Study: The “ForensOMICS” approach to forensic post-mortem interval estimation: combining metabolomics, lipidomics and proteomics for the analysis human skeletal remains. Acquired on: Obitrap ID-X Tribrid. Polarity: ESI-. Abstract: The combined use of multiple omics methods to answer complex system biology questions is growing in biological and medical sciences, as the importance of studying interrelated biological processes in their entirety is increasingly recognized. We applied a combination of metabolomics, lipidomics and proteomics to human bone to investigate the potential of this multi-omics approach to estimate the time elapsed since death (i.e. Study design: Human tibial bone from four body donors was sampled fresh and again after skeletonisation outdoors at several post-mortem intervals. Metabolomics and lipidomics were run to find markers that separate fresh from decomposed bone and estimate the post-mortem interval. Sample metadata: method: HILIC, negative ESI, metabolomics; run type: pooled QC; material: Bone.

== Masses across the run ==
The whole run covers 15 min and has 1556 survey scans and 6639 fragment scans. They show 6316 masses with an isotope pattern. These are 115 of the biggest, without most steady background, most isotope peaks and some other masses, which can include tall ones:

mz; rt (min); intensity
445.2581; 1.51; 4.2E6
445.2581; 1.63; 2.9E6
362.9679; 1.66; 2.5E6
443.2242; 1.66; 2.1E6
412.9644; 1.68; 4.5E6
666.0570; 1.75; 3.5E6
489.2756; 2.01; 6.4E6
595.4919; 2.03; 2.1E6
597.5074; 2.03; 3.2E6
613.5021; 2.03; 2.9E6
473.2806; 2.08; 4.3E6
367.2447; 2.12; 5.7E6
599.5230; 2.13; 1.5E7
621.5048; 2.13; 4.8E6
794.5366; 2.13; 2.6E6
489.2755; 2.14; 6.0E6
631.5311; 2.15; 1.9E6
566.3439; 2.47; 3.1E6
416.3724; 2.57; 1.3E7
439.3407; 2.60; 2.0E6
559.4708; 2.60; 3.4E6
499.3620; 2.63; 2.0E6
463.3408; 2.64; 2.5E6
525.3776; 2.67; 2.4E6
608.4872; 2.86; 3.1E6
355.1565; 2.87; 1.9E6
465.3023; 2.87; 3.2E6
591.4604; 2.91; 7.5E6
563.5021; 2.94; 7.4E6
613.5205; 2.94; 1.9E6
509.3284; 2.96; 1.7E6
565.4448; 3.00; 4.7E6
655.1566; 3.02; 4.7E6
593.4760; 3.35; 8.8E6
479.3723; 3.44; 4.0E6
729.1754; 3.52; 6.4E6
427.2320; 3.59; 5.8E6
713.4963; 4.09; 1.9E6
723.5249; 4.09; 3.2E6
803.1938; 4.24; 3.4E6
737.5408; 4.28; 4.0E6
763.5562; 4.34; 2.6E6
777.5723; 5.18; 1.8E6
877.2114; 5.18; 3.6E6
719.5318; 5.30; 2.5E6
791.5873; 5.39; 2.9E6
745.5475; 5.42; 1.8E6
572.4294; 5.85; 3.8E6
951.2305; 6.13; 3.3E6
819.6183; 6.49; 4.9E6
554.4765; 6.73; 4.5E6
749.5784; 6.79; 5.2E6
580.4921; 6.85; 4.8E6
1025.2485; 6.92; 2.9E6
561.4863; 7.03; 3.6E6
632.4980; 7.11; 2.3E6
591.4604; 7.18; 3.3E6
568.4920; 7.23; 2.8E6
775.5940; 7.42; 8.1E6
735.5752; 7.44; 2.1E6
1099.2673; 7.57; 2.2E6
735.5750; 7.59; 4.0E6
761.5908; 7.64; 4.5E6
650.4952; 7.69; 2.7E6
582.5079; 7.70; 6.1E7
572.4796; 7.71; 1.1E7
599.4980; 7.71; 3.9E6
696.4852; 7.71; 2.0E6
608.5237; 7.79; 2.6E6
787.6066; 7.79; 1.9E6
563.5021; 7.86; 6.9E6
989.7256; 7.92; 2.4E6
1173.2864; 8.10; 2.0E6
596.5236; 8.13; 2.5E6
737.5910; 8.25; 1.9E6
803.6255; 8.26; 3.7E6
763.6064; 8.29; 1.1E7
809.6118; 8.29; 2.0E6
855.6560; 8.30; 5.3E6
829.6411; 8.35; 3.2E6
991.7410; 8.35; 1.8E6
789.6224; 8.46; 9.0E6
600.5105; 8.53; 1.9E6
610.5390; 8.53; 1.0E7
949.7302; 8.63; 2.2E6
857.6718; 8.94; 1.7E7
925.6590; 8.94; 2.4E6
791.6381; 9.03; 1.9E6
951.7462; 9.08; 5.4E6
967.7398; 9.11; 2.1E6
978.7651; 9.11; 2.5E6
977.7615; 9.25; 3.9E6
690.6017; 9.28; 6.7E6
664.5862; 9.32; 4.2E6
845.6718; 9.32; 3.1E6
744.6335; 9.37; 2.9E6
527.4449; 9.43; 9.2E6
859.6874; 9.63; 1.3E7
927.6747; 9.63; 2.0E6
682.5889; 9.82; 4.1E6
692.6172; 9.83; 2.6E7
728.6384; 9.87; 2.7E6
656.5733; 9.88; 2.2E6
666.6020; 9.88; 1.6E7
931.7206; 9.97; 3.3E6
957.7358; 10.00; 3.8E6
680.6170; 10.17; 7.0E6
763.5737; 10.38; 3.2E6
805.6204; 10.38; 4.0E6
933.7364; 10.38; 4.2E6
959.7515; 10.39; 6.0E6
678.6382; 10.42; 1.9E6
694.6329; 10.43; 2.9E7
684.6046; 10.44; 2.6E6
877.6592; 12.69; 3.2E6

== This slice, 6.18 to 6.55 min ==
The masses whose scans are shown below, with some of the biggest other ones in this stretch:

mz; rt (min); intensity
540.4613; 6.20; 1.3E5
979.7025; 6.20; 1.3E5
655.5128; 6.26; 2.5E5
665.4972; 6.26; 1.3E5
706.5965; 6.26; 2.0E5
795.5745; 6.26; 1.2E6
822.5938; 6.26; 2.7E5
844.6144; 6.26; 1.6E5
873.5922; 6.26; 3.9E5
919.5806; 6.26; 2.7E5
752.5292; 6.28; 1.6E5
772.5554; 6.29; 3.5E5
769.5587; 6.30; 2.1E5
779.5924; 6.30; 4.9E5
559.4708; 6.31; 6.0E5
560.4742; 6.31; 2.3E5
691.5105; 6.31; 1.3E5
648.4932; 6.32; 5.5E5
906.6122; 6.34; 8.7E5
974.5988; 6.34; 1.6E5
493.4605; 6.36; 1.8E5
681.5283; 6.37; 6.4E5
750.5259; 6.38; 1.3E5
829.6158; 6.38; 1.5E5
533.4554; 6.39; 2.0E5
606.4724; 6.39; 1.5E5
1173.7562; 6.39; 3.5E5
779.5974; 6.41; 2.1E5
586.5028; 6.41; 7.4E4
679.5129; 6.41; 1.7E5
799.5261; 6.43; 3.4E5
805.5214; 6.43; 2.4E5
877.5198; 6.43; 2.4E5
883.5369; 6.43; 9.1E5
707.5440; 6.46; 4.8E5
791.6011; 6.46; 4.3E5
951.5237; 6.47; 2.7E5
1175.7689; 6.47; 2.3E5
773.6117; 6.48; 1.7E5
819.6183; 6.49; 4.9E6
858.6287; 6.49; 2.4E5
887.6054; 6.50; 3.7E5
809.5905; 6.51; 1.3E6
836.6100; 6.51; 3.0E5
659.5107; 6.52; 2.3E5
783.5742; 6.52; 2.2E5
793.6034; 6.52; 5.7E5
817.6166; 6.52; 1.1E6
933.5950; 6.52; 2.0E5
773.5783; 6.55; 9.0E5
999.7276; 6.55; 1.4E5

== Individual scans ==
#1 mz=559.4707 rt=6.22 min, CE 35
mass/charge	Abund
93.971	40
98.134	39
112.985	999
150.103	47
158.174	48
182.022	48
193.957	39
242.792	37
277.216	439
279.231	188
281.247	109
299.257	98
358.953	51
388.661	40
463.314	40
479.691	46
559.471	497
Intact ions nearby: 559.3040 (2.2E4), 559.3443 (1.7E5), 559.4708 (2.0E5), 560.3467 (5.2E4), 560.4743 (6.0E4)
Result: Composition C36H63O4-; not identified further. This scan alone may not settle the call.

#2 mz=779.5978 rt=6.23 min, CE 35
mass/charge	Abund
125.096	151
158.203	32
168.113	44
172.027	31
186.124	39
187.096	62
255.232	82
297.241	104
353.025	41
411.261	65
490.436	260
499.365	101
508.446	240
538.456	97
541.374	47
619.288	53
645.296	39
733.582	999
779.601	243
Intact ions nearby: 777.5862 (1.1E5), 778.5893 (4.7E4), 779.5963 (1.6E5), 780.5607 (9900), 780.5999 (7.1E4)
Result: Composition C46H83O9-; not identified further. This scan alone may not settle the call.

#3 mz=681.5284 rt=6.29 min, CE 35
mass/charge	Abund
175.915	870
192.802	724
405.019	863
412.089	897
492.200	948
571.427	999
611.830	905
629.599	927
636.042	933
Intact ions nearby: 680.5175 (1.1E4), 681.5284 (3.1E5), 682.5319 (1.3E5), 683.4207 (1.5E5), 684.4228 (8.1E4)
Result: Composition C40H73O8-; not identified further. This scan alone may not settle the call. Some main peaks are unassigned, so the spectrum may be mixed.

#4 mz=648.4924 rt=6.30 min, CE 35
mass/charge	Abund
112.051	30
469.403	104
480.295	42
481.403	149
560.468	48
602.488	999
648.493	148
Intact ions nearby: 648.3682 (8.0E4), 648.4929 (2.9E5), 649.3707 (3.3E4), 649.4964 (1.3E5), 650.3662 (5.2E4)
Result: Composition C37H66N3O6-; not identified further. Estimated probability 0.99. Class: Prenol lipids.
Peak assignments:
602.488 C36H64N3O4- (CH2O2 lost)
648.493 precursor

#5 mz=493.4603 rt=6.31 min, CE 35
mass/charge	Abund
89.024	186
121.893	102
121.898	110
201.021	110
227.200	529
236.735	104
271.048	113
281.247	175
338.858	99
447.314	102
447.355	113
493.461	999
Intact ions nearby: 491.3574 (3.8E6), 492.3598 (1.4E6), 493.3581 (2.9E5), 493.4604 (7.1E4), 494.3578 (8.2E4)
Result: Ion C32H61O3-, likely [M-H]- of C32H62O3; structure open. This scan alone may not settle the call. Estimated probability 0.80. The spectrum may be mixed.
Ranked candidates for C32H62O3 [M-H]-:
14-hydroxytetradecyl (Z)-octadec-9-enoate, CCCCCCCCC=CCCCCCCCC(=O)OCCCCCCCCCCCCCCO, p=19%
not listed, p=81%
Peak assignments:
89.024 C3H5O3-
227.200 C14H27O2-
281.247 C18H33O2-
493.461 precursor

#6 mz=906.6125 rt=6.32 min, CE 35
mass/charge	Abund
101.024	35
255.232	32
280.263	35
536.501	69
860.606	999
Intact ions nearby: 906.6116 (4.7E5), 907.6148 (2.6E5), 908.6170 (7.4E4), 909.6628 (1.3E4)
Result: Composition C47H88NO15-; not identified further. Estimated probability 0.99. Class: Sphingolipids.
Peak assignments:
536.501 C34H66NO3-
860.606 C46H86NO13- (CH2O2 lost)

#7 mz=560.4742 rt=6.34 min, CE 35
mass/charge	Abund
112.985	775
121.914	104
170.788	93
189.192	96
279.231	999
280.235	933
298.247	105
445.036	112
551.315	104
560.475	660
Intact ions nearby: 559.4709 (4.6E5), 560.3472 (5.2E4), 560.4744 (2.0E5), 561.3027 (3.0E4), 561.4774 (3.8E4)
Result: Composition C36H63O4-; not identified further. What was isolated is the M+1 isotope of that ion.

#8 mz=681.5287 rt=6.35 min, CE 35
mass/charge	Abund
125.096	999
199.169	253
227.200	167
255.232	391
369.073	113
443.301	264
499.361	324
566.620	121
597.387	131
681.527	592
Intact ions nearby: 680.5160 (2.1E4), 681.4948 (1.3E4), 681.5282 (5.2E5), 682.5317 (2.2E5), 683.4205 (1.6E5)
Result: Best ion formula, uncertain: C40H73O8-.
Peak assignments:
125.096 C8H13O-
199.169 C12H23O2-
227.200 C14H27O2-
255.232 C16H31O2-
443.301 C24H43O7-
499.361 C28H51O7-
681.527 precursor

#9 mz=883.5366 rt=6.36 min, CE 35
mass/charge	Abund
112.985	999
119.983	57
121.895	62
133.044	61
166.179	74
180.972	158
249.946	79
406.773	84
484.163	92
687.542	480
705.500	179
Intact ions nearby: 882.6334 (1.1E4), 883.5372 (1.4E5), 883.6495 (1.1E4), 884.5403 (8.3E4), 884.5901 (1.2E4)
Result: Best ion formula, uncertain: C47H80O13P-. This scan alone may not settle the call. Some main peaks are unassigned, so the spectrum may be mixed.

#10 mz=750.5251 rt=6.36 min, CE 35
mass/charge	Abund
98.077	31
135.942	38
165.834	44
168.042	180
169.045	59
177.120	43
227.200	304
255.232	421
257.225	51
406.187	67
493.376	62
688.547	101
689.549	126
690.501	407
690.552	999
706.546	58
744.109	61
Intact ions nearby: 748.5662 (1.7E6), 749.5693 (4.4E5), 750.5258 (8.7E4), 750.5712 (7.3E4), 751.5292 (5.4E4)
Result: PC 14:0_16:0, C38H76NO8P, [M+HCOO]-; phosphatidylcholine by its class-specific fragments.
Peak assignments:
168.042 C4H11NO4P-
227.200 C14H27O2-
255.232 C16H31O2-
257.225 C19H29-
690.501 C37H73NO8P- (C2H4O2 lost)

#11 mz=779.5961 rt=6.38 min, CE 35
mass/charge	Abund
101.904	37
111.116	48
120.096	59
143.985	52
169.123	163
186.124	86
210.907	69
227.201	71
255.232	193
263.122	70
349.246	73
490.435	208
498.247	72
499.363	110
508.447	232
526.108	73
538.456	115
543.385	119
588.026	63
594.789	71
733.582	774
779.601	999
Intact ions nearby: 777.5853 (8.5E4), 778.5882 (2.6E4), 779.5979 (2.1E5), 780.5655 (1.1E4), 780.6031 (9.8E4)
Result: Best ion formula, uncertain: C46H83O9-. This scan alone may not settle the call. Estimated probability 0.75.
Peak assignments:
169.123 C10H17O2-
227.201 C14H27O2-
255.232 C16H31O2-
499.363 C28H51O7-
543.385 C30H55O8-
779.601 precursor

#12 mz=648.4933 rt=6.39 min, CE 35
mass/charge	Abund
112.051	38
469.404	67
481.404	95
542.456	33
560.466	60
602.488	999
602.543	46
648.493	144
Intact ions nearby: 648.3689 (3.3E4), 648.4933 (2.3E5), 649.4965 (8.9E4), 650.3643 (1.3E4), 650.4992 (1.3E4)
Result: Composition C37H66N3O6-; not identified further. Estimated probability 0.99. Class: Prenol lipids.
Peak assignments:
469.404 C32H53O2-
602.488 C36H64N3O4- (CH2O2 lost)
648.493 precursor

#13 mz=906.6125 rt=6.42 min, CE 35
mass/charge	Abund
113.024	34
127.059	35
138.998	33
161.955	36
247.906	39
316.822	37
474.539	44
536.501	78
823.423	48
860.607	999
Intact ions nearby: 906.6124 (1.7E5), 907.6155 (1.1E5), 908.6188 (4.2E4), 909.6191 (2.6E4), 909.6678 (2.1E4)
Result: Composition C47H88NO15-; not identified further. Estimated probability 0.99. Class: Sphingolipids.
Peak assignments:
536.501 C34H66NO3-
860.607 C46H86NO13- (CH2O2 lost)

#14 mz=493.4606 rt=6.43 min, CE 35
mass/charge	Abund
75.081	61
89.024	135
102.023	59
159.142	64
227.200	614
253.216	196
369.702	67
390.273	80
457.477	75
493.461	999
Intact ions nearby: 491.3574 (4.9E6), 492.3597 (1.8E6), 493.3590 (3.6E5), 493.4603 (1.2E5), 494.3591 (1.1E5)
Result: Best ion formula, uncertain: C32H61O3-. Estimated probability 0.62. The spectrum may be mixed.
Ranked candidates for C32H62O3 [M-H]-:
[(Z,12R)-12-hydroxyoctadec-9-enyl] tetradecanoate, CCCCCCCCCCCCCC(=O)OCCCCCCCCC=CCC(O)CCCCCC, p=42%
14-hydroxytetradecyl (Z)-octadec-9-enoate, CCCCCCCCC=CCCCCCCCC(=O)OCCCCCCCCCCCCCCO, p=4%
not listed, p=54%
Peak assignments:
75.081 C4H11O-
89.024 C3H5O3-
227.200 C14H27O2-
253.216 C16H29O2-
493.461 precursor

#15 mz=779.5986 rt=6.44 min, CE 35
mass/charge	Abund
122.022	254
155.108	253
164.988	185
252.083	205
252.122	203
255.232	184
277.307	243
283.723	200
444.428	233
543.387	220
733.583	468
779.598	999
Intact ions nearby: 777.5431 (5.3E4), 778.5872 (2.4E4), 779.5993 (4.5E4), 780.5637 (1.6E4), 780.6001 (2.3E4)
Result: Best ion formula, uncertain: C46H83O9-. This scan alone may not settle the call. Estimated probability 0.75.
Peak assignments:
155.108 C9H15O2-
255.232 C16H31O2-
543.387 C30H55O8-
779.598 precursor

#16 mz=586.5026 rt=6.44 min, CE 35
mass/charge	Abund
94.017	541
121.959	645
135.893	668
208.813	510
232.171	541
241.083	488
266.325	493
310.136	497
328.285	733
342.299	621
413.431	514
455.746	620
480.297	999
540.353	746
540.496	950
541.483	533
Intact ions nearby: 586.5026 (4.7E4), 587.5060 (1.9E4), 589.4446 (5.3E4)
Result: Best ion formula, uncertain: C34H68NO6-. Some main peaks are unassigned, so the spectrum may be mixed.

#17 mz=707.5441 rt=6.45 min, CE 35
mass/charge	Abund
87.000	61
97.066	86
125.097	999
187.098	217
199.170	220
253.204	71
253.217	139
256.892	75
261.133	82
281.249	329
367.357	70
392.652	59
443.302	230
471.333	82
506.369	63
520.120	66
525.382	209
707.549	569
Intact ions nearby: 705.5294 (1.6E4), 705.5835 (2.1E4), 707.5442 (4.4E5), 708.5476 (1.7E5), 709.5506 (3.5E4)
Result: Best ion formula, uncertain: C42H75O8-.
Peak assignments:
97.066 C6H9O-
125.097 C8H13O-
187.098 C9H15O4-
199.170 C12H23O2-
253.217 C16H29O2-
261.133 C12H21O6-
281.249 C18H33O2-
367.357 C24H47O2-
443.302 C24H43O7-
471.333 C26H47O7-
525.382 C30H53O7-
707.549 precursor

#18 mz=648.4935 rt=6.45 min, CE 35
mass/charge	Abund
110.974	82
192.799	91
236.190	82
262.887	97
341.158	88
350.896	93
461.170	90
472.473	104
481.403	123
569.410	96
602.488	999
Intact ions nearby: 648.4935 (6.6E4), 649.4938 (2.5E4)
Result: Composition C37H66N3O6-; not identified further. Estimated probability 0.97. Class: Prenol lipids. This scan alone may not settle the call.
Peak assignments:
472.473 C29H62NO3-
602.488 C36H64N3O4- (CH2O2 lost)

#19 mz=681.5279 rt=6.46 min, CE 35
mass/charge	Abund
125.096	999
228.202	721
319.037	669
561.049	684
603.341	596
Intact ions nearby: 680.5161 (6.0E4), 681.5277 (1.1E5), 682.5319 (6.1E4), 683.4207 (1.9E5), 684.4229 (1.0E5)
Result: Composition C40H73O8-; not identified further. This scan alone may not settle the call. Some main peaks are unassigned, so the spectrum may be mixed.

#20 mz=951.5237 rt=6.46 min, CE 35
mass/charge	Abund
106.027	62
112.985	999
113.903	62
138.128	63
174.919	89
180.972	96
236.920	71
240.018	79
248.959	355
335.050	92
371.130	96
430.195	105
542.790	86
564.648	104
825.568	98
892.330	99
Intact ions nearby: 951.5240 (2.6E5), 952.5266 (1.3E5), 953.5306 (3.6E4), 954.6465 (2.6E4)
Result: A weak lead: PI 38:5, C47H81O13P, [M-H+HCOONa]-. This ion alone may not settle the call. Estimated probability 0.65.
Peak assignments:
112.985 C2H2NaO4-
825.568 C46H81O12-

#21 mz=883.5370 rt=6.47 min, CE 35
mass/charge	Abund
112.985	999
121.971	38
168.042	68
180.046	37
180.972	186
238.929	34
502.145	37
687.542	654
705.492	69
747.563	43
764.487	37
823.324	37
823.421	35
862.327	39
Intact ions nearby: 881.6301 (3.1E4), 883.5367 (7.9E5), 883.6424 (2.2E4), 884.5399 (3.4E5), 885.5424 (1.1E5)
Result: Appears at about the same time as scan 20, and together they fit one molecule, C47H81O13P, as [M-H+HCOONa]- there and [M-H]- here. The ion is then C47H80O13P-.

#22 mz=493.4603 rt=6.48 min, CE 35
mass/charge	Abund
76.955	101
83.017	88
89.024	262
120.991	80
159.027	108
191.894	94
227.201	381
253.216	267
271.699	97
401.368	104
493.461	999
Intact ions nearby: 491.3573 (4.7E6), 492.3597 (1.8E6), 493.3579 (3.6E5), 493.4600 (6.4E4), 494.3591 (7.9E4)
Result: Ion C32H61O3-, likely [M-H]- of C32H62O3; structure open. This scan alone may not settle the call. Estimated probability 0.80. The spectrum may be mixed.
Ranked candidates for C32H62O3 [M-H]-:
14-hydroxytetradecyl (Z)-octadec-9-enoate, CCCCCCCCC=CCCCCCCCC(=O)OCCCCCCCCCCCCCCO, p=19%
not listed, p=81%
Peak assignments:
89.024 C3H5O3-
227.201 C14H27O2-
253.216 C16H29O2-
493.461 precursor

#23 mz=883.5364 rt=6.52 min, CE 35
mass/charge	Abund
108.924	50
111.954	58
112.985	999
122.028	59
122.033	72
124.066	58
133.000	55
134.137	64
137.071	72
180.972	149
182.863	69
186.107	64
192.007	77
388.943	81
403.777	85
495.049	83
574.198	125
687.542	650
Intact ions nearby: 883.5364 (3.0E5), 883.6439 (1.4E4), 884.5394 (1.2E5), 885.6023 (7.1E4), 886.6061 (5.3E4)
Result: Appears at about the same time as scan 20, and together they fit one molecule, C47H81O13P, as [M-H+HCOONa]- there and [M-H]- here. The ion is then C47H80O13P-.

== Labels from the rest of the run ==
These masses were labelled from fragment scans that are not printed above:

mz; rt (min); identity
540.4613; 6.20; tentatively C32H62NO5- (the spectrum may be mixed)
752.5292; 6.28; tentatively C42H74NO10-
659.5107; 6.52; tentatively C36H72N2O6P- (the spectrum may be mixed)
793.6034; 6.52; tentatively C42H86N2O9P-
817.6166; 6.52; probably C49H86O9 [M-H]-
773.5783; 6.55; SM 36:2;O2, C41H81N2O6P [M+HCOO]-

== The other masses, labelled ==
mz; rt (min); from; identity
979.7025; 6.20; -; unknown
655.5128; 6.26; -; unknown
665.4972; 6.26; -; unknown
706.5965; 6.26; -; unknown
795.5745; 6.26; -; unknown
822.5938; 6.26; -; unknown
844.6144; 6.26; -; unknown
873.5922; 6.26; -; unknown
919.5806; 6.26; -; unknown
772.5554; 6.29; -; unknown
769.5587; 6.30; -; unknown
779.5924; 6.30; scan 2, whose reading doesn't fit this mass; unknown
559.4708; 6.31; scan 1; probably C36H63O4-
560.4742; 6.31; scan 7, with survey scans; probably an isotope peak of 559.4708
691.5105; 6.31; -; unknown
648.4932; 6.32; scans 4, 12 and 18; C37H66N3O6-
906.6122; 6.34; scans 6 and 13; C47H88NO15-
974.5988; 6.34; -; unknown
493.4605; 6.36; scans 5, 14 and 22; probably C32H62O3 [M-H]- (the spectrum may be mixed)
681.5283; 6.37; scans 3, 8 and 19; probably C40H73O8- (the spectrum may be mixed)
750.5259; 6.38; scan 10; PC 14:0_16:0, C38H76NO8P [M+HCOO]-
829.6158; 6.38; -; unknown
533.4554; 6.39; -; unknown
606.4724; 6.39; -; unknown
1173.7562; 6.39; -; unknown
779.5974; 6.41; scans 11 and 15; tentatively C46H83O9-
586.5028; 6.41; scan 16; tentatively C34H68NO6- (the spectrum may be mixed)
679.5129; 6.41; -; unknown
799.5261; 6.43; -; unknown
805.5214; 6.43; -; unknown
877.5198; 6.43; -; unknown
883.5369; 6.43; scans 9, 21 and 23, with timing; probably [M-H]- of the molecule that gives 951.5237 (tentatively PI 38:5)
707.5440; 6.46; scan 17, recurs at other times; tentatively C42H75O8- (perhaps background, or a peak's tail)
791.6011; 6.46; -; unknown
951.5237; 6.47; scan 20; tentatively PI 38:5, C47H81O13P [M-H+HCOONa]-
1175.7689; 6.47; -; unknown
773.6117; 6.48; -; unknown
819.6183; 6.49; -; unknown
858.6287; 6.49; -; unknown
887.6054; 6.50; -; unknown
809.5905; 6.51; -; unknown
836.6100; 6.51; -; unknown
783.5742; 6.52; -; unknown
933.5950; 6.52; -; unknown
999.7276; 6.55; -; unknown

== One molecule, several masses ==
- At 6.47 min, 2 masses probably come from one molecule, tentatively PI 38:5 (C47H81O13P): 951.5237 [M-H+HCOONa]- and 883.5369 [M-H]-.